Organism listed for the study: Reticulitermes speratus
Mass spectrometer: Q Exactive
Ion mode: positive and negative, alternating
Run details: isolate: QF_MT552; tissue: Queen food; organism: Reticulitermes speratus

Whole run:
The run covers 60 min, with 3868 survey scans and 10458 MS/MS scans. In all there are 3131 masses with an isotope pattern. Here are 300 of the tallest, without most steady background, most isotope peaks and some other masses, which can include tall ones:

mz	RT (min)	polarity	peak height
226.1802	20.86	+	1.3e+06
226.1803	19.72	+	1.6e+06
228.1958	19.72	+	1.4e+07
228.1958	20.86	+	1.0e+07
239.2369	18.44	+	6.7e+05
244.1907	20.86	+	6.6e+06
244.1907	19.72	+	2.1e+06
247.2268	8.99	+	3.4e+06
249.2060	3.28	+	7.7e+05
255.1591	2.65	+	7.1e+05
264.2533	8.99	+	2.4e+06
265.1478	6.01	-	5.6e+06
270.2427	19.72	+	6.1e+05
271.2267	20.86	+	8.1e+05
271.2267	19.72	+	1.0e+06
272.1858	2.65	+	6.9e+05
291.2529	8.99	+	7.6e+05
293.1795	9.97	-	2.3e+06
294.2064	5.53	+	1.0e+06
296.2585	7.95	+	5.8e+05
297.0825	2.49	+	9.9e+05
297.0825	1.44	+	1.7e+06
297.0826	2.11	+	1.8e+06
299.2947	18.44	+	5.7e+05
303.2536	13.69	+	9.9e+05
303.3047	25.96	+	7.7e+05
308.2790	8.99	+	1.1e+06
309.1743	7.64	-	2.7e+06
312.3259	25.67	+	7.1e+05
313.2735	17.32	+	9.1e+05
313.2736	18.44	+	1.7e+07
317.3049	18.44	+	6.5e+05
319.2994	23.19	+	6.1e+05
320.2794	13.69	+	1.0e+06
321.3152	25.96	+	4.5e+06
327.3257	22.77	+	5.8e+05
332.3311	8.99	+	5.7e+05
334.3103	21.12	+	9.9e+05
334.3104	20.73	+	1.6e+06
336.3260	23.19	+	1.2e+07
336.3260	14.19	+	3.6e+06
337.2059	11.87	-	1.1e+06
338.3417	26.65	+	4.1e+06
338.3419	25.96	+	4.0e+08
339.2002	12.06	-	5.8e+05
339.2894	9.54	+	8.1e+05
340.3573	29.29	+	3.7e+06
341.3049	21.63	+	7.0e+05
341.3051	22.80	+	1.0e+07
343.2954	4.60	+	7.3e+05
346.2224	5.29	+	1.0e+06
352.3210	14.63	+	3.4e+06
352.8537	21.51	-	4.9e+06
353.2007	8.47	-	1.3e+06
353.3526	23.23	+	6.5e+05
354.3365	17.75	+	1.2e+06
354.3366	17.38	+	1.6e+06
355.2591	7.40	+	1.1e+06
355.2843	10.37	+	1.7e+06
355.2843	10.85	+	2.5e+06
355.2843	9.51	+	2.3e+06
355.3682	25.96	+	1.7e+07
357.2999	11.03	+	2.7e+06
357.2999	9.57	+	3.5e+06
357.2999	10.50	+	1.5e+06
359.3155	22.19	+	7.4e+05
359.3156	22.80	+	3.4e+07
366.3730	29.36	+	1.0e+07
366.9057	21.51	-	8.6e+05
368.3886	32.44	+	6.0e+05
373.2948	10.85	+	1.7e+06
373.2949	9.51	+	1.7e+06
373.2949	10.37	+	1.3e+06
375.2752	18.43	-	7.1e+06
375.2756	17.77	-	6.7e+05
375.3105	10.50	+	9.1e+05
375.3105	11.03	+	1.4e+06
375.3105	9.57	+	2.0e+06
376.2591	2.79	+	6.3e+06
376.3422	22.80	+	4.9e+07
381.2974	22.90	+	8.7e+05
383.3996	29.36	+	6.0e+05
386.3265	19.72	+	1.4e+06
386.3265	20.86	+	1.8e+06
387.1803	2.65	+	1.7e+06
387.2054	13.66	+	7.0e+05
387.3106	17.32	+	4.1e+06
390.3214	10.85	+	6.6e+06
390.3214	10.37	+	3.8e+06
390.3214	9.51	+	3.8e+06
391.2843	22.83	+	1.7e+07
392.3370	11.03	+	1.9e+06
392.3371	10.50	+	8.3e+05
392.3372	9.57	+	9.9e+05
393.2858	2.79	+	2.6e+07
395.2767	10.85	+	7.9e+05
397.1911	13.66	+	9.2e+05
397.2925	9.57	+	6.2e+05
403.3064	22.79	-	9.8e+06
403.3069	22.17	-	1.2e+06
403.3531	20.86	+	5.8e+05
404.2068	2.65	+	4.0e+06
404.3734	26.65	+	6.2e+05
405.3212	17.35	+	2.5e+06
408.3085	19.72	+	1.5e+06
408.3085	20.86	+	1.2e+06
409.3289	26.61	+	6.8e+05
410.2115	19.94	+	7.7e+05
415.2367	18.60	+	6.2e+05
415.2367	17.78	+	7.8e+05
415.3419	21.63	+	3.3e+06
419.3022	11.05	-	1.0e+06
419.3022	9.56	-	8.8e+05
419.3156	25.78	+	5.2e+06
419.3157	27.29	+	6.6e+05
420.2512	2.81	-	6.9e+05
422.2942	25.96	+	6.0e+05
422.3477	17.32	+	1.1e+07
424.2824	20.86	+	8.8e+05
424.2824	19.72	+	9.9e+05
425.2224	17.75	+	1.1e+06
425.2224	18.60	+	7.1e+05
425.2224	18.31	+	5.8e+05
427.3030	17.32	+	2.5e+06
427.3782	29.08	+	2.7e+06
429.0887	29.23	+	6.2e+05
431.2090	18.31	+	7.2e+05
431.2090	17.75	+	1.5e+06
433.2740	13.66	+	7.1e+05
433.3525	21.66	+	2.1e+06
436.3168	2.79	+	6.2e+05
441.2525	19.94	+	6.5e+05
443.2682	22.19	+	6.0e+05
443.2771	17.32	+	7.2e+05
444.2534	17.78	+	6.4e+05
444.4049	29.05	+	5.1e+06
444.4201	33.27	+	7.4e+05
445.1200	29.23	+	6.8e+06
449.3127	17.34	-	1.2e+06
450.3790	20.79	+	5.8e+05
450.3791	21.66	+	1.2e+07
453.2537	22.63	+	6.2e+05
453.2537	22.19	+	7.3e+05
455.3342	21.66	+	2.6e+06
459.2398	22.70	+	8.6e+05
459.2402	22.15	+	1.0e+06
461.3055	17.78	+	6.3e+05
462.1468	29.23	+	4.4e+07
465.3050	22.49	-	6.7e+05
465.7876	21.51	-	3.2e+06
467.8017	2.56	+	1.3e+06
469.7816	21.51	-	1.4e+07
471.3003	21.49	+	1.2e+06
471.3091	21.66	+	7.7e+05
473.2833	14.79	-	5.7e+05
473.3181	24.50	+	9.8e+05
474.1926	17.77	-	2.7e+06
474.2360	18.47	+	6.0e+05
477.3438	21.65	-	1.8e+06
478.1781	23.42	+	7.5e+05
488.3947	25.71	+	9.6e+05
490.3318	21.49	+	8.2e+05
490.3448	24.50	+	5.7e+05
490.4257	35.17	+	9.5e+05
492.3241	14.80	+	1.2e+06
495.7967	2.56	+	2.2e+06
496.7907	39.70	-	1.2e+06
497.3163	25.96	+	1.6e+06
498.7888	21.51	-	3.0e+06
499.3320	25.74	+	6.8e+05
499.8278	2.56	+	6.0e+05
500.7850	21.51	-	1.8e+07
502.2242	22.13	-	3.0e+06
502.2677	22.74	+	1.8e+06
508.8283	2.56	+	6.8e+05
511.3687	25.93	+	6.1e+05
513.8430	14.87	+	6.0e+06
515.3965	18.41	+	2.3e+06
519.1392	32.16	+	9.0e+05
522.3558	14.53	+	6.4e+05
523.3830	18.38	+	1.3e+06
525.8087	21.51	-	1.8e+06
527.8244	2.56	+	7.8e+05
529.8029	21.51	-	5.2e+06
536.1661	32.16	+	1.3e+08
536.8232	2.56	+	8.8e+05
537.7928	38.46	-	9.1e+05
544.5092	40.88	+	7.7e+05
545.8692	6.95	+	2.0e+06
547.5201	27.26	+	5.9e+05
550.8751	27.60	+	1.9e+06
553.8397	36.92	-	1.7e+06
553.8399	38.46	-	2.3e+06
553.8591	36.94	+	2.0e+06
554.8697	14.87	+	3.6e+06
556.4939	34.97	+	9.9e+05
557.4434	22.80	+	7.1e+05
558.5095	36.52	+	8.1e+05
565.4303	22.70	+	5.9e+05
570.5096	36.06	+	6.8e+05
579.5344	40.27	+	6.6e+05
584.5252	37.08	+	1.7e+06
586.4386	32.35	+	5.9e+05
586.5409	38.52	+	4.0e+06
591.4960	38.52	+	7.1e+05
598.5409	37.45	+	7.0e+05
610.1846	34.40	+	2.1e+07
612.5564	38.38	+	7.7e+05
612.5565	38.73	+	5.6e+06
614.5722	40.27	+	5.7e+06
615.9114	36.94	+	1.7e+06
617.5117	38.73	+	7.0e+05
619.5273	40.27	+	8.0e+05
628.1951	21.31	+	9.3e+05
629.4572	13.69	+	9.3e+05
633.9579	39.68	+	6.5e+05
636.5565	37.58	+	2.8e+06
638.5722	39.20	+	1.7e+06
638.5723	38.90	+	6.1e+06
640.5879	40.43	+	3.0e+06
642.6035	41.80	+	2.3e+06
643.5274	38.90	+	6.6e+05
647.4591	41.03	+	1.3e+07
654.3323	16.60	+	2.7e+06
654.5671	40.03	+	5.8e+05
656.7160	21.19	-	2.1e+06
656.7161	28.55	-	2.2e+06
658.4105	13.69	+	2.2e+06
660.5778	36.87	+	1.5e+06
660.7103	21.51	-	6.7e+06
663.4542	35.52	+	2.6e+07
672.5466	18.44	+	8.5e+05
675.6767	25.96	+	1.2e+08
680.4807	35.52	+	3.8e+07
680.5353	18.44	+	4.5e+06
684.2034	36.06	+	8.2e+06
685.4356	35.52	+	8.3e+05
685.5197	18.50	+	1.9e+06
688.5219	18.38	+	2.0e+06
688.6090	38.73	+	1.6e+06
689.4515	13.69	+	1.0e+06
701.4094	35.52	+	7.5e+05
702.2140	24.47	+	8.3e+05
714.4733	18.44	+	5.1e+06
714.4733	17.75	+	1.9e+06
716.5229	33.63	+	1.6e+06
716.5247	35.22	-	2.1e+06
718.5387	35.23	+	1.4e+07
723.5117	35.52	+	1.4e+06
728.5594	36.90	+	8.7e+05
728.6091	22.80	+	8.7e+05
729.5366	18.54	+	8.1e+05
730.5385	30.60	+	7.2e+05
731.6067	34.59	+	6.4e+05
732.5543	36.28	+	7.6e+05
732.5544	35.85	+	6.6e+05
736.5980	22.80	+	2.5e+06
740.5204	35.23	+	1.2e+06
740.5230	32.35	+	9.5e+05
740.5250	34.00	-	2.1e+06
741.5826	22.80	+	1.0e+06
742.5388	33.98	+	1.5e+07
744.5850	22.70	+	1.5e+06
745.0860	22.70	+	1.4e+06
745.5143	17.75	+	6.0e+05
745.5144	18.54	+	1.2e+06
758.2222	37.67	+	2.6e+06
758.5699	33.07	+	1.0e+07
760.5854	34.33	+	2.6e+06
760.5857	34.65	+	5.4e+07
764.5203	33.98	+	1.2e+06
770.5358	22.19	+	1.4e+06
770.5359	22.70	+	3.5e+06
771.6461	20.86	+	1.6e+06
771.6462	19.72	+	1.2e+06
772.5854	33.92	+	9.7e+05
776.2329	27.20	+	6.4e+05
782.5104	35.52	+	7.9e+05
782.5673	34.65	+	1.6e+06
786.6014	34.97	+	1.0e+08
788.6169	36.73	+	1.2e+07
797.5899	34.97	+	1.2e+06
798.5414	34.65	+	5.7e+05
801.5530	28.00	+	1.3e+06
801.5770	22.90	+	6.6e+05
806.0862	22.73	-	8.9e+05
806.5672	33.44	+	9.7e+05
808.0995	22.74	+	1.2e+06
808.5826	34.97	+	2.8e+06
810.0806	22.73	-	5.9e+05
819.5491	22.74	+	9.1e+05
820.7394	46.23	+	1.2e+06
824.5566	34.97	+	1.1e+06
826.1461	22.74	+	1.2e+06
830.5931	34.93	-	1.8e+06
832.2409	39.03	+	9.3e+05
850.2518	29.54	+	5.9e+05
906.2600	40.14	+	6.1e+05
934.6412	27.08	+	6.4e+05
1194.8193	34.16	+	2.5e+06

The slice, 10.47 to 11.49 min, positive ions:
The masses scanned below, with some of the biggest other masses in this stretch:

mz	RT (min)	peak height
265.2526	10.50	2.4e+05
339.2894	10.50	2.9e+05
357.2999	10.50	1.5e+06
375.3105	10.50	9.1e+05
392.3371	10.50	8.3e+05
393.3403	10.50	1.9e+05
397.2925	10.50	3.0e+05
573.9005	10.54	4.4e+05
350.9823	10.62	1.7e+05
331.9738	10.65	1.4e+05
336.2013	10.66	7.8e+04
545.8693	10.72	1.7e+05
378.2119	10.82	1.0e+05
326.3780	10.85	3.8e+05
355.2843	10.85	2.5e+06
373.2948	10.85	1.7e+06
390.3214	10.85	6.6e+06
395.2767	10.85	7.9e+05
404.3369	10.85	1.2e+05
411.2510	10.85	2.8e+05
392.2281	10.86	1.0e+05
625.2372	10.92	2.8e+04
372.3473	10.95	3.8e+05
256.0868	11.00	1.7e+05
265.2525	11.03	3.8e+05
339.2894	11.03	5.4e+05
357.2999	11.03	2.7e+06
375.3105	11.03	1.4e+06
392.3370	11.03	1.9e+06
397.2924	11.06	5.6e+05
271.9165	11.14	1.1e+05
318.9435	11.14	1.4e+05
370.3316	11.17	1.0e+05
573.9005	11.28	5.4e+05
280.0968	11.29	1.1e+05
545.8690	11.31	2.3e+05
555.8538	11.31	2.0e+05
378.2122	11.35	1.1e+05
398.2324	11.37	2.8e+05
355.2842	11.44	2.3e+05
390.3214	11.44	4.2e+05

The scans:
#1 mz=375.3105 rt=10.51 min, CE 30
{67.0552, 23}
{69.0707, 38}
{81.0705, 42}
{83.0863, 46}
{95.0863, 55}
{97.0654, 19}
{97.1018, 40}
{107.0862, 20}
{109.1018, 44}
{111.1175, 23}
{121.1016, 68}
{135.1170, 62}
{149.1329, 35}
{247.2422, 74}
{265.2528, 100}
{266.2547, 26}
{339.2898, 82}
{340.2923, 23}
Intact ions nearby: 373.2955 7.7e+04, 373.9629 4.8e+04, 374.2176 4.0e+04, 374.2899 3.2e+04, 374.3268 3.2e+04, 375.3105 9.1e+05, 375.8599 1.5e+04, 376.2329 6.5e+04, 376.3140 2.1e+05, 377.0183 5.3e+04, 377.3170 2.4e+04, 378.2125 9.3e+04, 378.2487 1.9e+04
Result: Mass differences fit 2 H2O to 339.2898. Probably MG 18:0;O, C21H42O5, as [M+H]+. (p = 0.87)

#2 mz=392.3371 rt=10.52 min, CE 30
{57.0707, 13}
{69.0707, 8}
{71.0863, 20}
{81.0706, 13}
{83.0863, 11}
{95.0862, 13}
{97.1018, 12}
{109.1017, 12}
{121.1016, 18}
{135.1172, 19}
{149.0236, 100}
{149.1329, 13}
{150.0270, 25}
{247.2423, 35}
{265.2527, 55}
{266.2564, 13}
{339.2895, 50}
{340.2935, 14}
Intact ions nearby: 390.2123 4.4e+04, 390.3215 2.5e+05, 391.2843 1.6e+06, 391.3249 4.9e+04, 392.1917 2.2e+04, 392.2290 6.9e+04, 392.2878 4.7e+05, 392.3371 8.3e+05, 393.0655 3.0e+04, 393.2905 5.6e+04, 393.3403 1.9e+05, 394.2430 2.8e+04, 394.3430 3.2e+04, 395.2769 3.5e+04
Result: Appears at about the same time as scan 1, and together they fit one molecule, C21H42O5, as [M+H]+ there and [M+NH4]+ here. The ion is then C21H46NO5+.

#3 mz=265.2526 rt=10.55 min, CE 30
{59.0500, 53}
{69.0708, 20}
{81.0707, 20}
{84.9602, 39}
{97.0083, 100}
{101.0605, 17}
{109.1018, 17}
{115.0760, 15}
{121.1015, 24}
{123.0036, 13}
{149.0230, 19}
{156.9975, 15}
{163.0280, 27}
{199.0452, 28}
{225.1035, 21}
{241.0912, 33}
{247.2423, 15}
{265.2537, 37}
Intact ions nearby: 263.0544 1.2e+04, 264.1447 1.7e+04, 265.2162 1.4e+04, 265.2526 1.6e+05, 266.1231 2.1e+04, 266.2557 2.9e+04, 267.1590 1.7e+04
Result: Elutes with scan 1, which has this ion among its fragments, so it may be a piece formed before the scan. From this scan alone: Mass differences fit H2O to 247.2423. Composition C18H33O+; not identified further. Possibly formed in the source. Much of the strong signal is not assigned to this ion.

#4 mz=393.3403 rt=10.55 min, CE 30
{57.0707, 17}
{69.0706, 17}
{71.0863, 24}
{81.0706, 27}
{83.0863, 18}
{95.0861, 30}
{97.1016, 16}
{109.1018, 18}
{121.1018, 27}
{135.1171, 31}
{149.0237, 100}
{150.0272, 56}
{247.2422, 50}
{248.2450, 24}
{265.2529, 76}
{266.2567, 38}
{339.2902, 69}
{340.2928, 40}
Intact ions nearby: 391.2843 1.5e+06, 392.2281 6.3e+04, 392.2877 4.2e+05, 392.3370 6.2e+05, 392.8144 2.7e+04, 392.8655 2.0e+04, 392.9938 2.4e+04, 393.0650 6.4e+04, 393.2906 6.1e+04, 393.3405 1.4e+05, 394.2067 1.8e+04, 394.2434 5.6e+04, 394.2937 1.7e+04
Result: Composition C21H46NO5+; not identified further. What was isolated is the M+1 isotope of that ion. (p = 0.94) The spectrum may be mixed.

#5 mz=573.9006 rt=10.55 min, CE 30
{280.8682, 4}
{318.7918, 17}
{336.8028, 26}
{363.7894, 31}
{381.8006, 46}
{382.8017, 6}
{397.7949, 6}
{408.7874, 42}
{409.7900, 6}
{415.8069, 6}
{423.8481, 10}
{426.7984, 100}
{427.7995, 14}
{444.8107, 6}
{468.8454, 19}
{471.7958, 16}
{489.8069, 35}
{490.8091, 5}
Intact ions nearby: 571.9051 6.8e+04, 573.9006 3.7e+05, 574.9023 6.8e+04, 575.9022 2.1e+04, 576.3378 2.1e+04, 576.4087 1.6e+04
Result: Reads as inorganic or metal-containing ion. (p = 0.80)

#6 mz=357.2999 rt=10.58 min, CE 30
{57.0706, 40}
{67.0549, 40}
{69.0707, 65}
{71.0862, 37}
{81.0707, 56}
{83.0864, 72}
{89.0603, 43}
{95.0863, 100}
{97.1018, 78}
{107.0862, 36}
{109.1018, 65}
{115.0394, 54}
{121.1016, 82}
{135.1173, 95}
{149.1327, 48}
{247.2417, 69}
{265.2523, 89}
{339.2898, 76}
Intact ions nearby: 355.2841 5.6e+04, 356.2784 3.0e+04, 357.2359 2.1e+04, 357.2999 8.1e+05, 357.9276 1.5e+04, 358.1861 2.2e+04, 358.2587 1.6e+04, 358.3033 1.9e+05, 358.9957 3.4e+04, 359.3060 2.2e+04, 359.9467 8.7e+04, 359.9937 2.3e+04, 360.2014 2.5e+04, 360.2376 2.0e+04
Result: Comes out with scan 1, and together they fit one molecule, C21H42O5, as [M+H]+ there and [M+H-H2O]+ here. Without that clue: C21H40O4, seen as [M+H]+: MG 18:1. The chain is known only by its carbons and double bonds.

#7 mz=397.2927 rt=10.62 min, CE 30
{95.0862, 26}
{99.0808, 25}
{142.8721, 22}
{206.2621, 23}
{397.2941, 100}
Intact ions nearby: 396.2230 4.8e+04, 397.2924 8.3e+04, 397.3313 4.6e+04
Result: Elutes with scan 1, and the two masses fit one molecule, C21H42O5, as [M+H]+ there and [M+Na]+ here. Probably MG 18:0;O, C21H42O5, as [M+Na]+. This ion alone may not settle the call. (p = 0.81)

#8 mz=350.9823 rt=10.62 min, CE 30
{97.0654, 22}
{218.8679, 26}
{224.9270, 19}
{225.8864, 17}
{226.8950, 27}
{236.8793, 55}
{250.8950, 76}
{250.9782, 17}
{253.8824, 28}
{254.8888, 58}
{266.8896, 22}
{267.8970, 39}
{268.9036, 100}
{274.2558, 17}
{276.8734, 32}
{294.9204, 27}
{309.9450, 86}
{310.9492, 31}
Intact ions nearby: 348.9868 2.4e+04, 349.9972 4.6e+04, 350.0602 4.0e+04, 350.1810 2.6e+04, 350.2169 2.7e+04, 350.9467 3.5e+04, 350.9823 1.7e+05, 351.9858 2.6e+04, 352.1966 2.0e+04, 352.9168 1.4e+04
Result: Reads as inorganic or metal-containing ion. (p = 0.80)

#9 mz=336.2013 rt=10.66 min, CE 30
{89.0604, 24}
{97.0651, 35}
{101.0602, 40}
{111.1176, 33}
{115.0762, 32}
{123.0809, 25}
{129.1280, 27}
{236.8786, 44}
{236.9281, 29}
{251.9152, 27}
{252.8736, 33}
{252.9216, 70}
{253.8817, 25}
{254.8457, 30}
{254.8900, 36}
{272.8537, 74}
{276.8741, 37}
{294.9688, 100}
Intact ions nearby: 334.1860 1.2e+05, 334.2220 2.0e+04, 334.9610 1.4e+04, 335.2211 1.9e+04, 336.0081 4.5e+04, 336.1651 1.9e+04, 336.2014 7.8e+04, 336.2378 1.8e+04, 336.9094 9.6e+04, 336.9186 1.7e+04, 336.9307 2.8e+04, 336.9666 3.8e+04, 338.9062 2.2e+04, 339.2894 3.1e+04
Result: Tentative composition C15H30NO7+. This spectrum alone may not be enough to confirm it. Much of the strong signal is not assigned to this ion. The spectrum may be mixed.

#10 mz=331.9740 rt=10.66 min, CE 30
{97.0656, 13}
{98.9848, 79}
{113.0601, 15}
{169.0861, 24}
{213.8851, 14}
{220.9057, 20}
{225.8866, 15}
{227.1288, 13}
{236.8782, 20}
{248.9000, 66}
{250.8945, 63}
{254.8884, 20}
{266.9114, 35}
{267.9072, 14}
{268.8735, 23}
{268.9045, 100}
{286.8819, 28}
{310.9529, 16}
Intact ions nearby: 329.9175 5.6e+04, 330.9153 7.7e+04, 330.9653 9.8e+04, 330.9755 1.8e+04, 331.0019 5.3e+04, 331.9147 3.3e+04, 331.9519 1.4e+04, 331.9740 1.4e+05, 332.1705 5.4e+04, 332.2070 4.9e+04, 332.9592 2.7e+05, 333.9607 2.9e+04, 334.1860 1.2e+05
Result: Reads as inorganic or metal-containing ion. (p = 0.80) The spectrum may be mixed.

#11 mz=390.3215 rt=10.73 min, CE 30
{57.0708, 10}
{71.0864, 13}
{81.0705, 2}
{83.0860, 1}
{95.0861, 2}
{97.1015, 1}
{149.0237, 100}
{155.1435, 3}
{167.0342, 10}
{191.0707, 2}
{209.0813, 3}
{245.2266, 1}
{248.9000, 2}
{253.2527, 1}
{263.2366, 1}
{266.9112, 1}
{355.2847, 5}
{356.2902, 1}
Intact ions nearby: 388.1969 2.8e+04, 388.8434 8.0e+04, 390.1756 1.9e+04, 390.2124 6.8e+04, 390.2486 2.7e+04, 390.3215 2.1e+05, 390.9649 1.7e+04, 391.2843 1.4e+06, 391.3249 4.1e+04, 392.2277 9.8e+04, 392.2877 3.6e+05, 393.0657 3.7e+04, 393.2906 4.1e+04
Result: Ion C21H44NO5+, likely [M+NH4]+ of C21H40O5; structure open.

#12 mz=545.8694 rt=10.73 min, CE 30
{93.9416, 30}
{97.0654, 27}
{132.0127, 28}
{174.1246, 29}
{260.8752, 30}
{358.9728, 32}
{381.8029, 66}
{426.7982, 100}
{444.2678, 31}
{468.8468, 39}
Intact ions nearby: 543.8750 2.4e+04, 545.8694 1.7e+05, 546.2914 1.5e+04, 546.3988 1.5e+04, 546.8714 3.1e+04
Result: Reads as inorganic or metal-containing ion. (p = 0.65)

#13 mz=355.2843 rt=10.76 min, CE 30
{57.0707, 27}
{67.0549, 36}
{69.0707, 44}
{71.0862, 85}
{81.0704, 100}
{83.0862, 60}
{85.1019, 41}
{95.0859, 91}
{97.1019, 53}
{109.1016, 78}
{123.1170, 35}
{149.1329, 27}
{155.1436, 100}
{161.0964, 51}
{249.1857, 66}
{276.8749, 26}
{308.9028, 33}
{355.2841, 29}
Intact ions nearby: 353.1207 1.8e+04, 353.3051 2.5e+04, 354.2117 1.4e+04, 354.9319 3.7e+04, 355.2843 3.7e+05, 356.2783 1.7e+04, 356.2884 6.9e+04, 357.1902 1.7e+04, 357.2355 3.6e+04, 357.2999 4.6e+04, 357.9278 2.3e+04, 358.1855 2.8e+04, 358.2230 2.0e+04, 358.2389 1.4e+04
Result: Tentative composition C21H39O4+.

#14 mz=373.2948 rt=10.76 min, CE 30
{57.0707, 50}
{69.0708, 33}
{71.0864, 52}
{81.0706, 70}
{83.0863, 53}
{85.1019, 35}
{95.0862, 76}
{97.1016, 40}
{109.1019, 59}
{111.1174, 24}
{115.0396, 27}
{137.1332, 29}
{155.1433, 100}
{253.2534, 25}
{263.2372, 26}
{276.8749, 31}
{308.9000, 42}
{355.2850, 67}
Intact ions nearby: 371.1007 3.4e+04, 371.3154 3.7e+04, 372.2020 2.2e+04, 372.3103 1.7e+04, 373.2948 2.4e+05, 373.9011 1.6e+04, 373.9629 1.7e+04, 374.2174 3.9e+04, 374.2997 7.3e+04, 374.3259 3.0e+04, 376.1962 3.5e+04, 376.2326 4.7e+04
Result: Mass differences fit H2O to 355.2850. Probably MG 18:1;O, C21H40O5, as [M+H]+. (p = 0.86)

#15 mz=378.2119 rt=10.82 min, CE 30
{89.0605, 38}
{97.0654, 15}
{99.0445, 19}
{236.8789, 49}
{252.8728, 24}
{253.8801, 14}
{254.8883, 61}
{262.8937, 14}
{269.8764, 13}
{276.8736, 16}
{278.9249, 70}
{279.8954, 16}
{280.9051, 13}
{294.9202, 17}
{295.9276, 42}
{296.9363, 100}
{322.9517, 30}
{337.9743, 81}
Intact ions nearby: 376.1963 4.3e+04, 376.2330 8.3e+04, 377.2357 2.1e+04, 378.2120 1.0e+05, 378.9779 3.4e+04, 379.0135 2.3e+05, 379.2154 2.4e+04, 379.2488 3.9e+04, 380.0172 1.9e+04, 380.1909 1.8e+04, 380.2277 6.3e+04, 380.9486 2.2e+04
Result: Unassigned.

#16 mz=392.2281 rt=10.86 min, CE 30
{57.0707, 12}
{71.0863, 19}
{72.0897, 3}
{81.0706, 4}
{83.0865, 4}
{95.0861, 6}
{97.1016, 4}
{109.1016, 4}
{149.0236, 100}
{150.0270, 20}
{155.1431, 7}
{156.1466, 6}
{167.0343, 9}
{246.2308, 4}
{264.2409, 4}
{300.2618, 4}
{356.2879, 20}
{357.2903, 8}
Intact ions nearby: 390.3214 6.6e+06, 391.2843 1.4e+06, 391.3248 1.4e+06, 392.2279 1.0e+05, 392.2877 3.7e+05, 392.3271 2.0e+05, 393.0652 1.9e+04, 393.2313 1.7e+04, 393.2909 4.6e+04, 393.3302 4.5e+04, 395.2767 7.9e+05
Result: Tentative composition C18H34NO8+. This spectrum alone may not be enough to confirm it. (p = 0.65) The spectrum may be mixed.

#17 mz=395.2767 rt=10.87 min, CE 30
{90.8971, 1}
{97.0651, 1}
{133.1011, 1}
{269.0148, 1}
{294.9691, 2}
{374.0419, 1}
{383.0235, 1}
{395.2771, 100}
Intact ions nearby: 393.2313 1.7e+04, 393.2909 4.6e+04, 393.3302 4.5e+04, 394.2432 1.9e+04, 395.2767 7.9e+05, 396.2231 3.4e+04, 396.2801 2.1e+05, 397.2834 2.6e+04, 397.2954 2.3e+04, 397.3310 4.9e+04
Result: Elutes with scan 14, and the two masses fit one molecule, C21H40O5, as [M+H]+ there and [M+Na]+ here. That would make the ion C21H40NaO5+.

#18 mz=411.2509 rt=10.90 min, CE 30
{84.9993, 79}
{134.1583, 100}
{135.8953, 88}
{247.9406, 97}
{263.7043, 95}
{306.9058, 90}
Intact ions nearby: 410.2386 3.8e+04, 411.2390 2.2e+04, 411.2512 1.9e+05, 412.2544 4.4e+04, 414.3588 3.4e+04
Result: Comes out with scan 14, and the two masses fit one molecule, C21H40O5, as [M+H]+ there and [M+K]+ here. The ion is then C21H40KO5+.

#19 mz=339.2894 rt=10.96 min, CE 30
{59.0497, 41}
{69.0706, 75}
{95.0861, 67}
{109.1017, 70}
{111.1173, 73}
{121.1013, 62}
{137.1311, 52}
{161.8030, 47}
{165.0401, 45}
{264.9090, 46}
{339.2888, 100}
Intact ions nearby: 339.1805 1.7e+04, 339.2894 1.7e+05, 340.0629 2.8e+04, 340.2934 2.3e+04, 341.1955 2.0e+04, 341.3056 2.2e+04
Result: Composition C21H39O3+; not identified further. (p = 0.97)

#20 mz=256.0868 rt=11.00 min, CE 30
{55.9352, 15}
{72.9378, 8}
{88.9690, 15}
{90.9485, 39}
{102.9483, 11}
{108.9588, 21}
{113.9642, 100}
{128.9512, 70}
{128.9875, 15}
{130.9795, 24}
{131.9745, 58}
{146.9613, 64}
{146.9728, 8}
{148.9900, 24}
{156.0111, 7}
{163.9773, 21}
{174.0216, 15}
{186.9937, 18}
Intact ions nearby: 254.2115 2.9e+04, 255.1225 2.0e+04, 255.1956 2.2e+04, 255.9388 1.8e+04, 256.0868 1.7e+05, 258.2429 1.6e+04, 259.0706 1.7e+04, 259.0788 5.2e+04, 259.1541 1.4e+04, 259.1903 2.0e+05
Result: Reads as iron adduct ion (FeC10H20N2O2+). (p = 0.95)

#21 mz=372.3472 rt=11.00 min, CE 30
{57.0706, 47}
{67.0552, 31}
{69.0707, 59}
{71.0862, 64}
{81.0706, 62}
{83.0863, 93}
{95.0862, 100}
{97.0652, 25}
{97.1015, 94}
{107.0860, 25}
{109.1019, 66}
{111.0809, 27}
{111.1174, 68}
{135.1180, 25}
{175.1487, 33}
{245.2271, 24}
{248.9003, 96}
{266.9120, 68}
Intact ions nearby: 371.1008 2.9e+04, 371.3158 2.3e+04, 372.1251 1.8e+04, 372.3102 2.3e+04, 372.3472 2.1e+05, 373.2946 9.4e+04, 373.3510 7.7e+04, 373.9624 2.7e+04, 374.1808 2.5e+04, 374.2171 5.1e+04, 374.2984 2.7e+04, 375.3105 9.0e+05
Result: Composition C22H46NO3+; not identified further. (p = 0.99)

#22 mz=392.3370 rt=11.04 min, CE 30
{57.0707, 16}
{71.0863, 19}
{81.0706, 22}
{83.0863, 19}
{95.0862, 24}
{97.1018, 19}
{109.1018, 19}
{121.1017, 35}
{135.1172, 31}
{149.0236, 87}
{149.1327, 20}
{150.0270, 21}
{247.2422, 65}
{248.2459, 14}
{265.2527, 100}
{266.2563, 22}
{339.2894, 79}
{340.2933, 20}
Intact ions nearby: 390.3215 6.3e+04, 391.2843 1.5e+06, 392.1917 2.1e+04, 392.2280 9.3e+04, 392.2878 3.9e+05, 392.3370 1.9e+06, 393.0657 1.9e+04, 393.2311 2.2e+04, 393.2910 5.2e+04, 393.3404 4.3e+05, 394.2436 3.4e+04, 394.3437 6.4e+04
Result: Lipid MG 18:0;O (C21H42O5, [M+NH4]+); chains and positions are not fixed. (p = 0.91)

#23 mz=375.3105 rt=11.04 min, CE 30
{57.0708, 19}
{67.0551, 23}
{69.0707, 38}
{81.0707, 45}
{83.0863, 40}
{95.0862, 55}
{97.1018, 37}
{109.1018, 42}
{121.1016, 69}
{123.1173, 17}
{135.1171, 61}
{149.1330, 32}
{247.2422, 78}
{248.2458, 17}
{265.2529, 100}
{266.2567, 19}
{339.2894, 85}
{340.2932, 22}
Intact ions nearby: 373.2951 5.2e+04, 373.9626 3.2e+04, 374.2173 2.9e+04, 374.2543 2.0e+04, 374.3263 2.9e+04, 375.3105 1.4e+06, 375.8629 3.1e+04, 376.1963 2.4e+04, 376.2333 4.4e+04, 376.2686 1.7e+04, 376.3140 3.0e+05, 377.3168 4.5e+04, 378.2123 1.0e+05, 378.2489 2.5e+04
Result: Appears at about the same time as scan 22, and together they fit one molecule, C21H42O5, as [M+NH4]+ there and [M+H]+ here. Mass differences fit 2 H2O to 339.2894. Probably MG 18:0;O, C21H42O5, as [M+H]+. (p = 0.87)

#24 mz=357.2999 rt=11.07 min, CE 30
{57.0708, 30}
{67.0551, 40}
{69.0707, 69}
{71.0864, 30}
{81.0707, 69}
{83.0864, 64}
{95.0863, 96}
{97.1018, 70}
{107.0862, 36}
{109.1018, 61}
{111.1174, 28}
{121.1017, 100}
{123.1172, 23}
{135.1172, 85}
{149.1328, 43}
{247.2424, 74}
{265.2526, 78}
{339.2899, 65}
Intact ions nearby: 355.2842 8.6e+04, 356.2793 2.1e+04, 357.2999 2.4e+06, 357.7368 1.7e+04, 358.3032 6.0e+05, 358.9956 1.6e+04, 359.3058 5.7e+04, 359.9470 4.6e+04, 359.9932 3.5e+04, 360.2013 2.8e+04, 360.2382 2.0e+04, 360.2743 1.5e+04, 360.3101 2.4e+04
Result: Appears at about the same time as scan 22, and together they fit one molecule, C21H42O5, as [M+NH4]+ there and [M+H-H2O]+ here. From this scan alone: [M+H]+ of MG 18:1, C21H40O4; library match, given at the level the spectrum supports.

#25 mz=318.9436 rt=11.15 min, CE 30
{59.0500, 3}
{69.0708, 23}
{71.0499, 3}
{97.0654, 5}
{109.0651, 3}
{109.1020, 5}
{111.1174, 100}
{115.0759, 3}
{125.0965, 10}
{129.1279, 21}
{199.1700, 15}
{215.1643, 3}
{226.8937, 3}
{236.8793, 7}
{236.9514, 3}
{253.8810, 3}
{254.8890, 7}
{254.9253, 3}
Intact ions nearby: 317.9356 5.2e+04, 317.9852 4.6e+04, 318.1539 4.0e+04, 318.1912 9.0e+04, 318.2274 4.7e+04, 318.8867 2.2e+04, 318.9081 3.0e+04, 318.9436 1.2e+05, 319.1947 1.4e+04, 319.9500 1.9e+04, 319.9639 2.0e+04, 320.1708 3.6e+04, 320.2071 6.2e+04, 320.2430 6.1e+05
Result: No annotation. The spectrum may be mixed.

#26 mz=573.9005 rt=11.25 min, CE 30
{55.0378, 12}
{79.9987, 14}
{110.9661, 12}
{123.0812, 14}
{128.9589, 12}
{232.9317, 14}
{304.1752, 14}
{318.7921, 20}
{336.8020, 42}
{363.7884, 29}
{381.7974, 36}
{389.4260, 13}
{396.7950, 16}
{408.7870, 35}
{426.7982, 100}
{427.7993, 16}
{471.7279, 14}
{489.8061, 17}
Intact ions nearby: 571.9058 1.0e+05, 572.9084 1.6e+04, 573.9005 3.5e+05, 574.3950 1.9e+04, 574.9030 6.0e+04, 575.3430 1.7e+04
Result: Reads as inorganic or metal-containing ion. (p = 0.80)

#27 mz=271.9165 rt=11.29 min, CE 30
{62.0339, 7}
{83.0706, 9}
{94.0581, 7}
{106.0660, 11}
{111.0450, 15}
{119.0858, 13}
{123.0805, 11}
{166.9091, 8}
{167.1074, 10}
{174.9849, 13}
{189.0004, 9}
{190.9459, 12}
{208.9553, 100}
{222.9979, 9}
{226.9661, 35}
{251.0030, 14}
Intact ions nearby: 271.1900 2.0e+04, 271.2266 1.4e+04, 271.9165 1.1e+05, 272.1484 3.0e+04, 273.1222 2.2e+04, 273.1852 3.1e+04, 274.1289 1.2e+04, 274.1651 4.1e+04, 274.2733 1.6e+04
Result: Unknown.

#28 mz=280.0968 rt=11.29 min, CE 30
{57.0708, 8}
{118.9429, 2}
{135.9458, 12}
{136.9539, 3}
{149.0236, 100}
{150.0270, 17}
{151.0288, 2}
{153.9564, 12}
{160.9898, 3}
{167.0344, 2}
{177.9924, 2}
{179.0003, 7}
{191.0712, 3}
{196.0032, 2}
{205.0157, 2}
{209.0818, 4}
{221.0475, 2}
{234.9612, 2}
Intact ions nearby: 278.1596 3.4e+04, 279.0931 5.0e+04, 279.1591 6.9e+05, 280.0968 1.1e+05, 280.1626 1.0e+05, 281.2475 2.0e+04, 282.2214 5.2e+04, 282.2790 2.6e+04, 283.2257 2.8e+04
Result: Candidate ion formulas, none certain: C17H14NO3+ 0.67. If right, neutral C17H13NO3, [M+H]+.

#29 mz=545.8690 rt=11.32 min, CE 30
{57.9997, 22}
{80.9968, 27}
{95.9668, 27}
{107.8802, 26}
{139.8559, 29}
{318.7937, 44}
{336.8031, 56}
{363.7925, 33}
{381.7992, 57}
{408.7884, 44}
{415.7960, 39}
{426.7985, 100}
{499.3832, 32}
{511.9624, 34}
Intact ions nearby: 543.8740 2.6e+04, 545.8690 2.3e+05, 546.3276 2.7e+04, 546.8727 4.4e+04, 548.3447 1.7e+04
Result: Reads as inorganic or metal-containing ion. (p = 0.65)

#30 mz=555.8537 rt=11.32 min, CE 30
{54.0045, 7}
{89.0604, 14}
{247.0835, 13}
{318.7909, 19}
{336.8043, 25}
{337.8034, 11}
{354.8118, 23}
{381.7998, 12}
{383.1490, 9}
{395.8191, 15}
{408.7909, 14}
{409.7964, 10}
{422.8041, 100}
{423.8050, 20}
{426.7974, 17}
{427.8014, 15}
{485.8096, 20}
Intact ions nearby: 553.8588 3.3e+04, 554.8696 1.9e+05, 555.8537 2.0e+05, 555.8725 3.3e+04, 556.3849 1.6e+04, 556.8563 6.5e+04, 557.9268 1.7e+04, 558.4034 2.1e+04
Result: Reads as inorganic or metal-containing ion. (p = 0.80)

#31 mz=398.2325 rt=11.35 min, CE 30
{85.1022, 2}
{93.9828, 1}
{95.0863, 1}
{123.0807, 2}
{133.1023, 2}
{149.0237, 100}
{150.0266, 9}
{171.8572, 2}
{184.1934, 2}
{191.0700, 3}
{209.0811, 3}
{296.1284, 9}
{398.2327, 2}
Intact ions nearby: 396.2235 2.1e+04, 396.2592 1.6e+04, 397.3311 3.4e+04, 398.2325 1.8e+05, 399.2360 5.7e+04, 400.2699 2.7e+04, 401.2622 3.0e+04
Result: Composition C24H32NO4+; not identified further. (p = 1.00)

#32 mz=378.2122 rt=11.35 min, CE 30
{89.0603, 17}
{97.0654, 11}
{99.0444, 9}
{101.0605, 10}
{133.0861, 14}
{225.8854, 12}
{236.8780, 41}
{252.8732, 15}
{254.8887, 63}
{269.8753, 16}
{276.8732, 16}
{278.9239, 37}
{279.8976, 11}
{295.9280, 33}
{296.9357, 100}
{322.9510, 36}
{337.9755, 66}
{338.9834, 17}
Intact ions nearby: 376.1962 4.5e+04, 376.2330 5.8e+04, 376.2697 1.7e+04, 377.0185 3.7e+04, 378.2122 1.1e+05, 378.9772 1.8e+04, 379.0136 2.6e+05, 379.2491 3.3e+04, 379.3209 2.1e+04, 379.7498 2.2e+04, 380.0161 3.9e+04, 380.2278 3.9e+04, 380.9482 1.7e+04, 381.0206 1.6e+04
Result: Tentative composition C17H32NO8+. This spectrum alone may not be enough to confirm it. Much of the strong signal is not assigned to this ion.

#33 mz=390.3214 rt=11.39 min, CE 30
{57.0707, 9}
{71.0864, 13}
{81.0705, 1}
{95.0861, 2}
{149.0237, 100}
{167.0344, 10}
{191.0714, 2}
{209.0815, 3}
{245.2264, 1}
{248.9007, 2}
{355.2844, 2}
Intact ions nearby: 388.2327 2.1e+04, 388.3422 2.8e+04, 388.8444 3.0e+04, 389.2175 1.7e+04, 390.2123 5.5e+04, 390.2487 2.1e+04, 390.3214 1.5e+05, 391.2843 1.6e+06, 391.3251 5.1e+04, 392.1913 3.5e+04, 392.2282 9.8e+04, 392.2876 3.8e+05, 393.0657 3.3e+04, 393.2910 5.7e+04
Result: Ion C21H44NO5+, likely [M+NH4]+ of C21H40O5; structure open.

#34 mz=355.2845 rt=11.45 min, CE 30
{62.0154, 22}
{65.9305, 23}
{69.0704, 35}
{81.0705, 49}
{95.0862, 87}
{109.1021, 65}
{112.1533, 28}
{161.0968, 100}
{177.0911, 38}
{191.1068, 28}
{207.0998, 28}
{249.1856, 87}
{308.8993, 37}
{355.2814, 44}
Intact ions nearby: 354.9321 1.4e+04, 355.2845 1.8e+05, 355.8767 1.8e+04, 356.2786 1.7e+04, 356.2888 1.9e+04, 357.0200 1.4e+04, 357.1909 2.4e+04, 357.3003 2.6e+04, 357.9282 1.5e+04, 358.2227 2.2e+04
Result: Tentative composition C21H39O4+. A better scan would help confirm this. (p = 0.78)

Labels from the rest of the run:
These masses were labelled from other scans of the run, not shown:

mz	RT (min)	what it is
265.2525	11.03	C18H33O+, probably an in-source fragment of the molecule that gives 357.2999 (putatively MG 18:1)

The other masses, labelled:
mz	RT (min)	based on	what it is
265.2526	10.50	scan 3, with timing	C18H33O+, probably an in-source fragment of the molecule that gives 357.2999 (putatively MG 18:1)
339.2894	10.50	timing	probably [M+H-H2O]+ of the molecule that gives 357.2999 (putatively MG 18:1)
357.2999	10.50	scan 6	putatively MG 18:1, C21H40O4 [M+H]+
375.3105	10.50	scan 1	likely MG 18:0;O, C21H42O5 [M+H]+
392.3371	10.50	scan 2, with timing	probably [M+NH4]+ of the molecule that gives 375.3105 (likely MG 18:0;O)
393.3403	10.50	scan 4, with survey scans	probably an isotope peak of 392.3371
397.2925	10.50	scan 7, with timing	probably [M+Na]+ of the molecule that gives 375.3105 (likely MG 18:0;O)
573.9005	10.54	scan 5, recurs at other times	probably an inorganic or metal-containing ion (perhaps background, or a peak's tail)
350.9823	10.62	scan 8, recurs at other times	probably an inorganic or metal-containing ion (perhaps background, or a peak's tail)
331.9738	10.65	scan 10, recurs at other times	probably an inorganic or metal-containing ion (perhaps background, or a peak's tail)
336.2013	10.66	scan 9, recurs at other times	tentatively C15H30NO7+ (the spectrum may be mixed) (perhaps background, or a peak's tail)
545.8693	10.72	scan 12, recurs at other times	probably an inorganic or metal-containing ion (perhaps background, or a peak's tail)
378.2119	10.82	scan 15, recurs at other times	unassigned (perhaps background, or a peak's tail)
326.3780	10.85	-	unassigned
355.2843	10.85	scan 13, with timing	probably [M+H-H2O]+ of the molecule that gives 373.2948 (likely MG 18:1;O)
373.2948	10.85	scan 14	likely MG 18:1;O, C21H40O5 [M+H]+
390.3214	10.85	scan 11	probably C21H40O5 [M+NH4]+
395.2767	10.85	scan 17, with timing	probably [M+Na]+ of the molecule that gives 373.2948 (likely MG 18:1;O)
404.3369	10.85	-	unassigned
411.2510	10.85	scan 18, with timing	probably [M+K]+ of the molecule that gives 373.2948 (likely MG 18:1;O)
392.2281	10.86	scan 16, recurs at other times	tentatively C18H34NO8+ (the spectrum may be mixed) (perhaps background, or a peak's tail)
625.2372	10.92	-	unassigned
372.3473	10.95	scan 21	C22H46NO3+
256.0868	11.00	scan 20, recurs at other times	probably an iron adduct ion (perhaps background, or a peak's tail)
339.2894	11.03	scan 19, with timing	probably [M+H-H2O]+ of the molecule that gives 357.2999 (putatively MG 18:1)
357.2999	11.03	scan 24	putatively MG 18:1, C21H40O4 [M+H]+
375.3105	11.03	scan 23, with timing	probably [M+H]+ of the molecule that gives 392.3370 (MG 18:0;O)
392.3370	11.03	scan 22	MG 18:0;O, C21H42O5 [M+NH4]+
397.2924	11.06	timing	probably [M+Na]+ of the molecule that gives 392.3370 (MG 18:0;O)
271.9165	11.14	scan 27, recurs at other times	unassigned (perhaps background, or a peak's tail)
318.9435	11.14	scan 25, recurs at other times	unassigned (perhaps background, or a peak's tail)
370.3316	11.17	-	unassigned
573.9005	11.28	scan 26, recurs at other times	probably an inorganic or metal-containing ion (perhaps background, or a peak's tail)
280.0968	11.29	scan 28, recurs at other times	unassigned (perhaps background, or a peak's tail)
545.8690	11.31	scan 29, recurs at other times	probably an inorganic or metal-containing ion (perhaps background, or a peak's tail)
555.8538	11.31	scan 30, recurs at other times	probably an inorganic or metal-containing ion (perhaps background, or a peak's tail)
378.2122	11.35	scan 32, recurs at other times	tentatively C17H32NO8+ (the spectrum may be mixed) (perhaps background, or a peak's tail)
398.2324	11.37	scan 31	C24H32NO4+
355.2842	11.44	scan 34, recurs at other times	tentatively C21H39O4+ (perhaps background, or a peak's tail)
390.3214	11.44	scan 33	probably C21H40O5 [M+NH4]+

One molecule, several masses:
- At 10.50 min, 3 masses probably come from one molecule, putatively MG 18:1 (C21H40O4): 357.2999 [M+H]+, 339.2894 [M+H-H2O]+ and 265.2526 fragment.
- At 10.50 min, 3 masses probably come from one molecule, likely MG 18:0;O (C21H42O5): 375.3105 [M+H]+, 397.2925 [M+Na]+ and 392.3371 [M+NH4]+.
- At 10.85 min, 4 masses probably come from one molecule, likely MG 18:1;O (C21H40O5): 373.2948 [M+H]+, 395.2767 [M+Na]+, 411.2510 [M+K]+ and 355.2843 [M+H-H2O]+.
- At 11.03 min, 3 masses probably come from one molecule, putatively MG 18:1 (C21H40O4): 357.2999 [M+H]+, 339.2894 [M+H-H2O]+ and 265.2525 fragment.
- At 11.03 min, 3 masses probably come from one molecule, MG 18:0;O (C21H42O5): 392.3370 [M+NH4]+, 375.3105 [M+H]+ and 397.2924 [M+Na]+.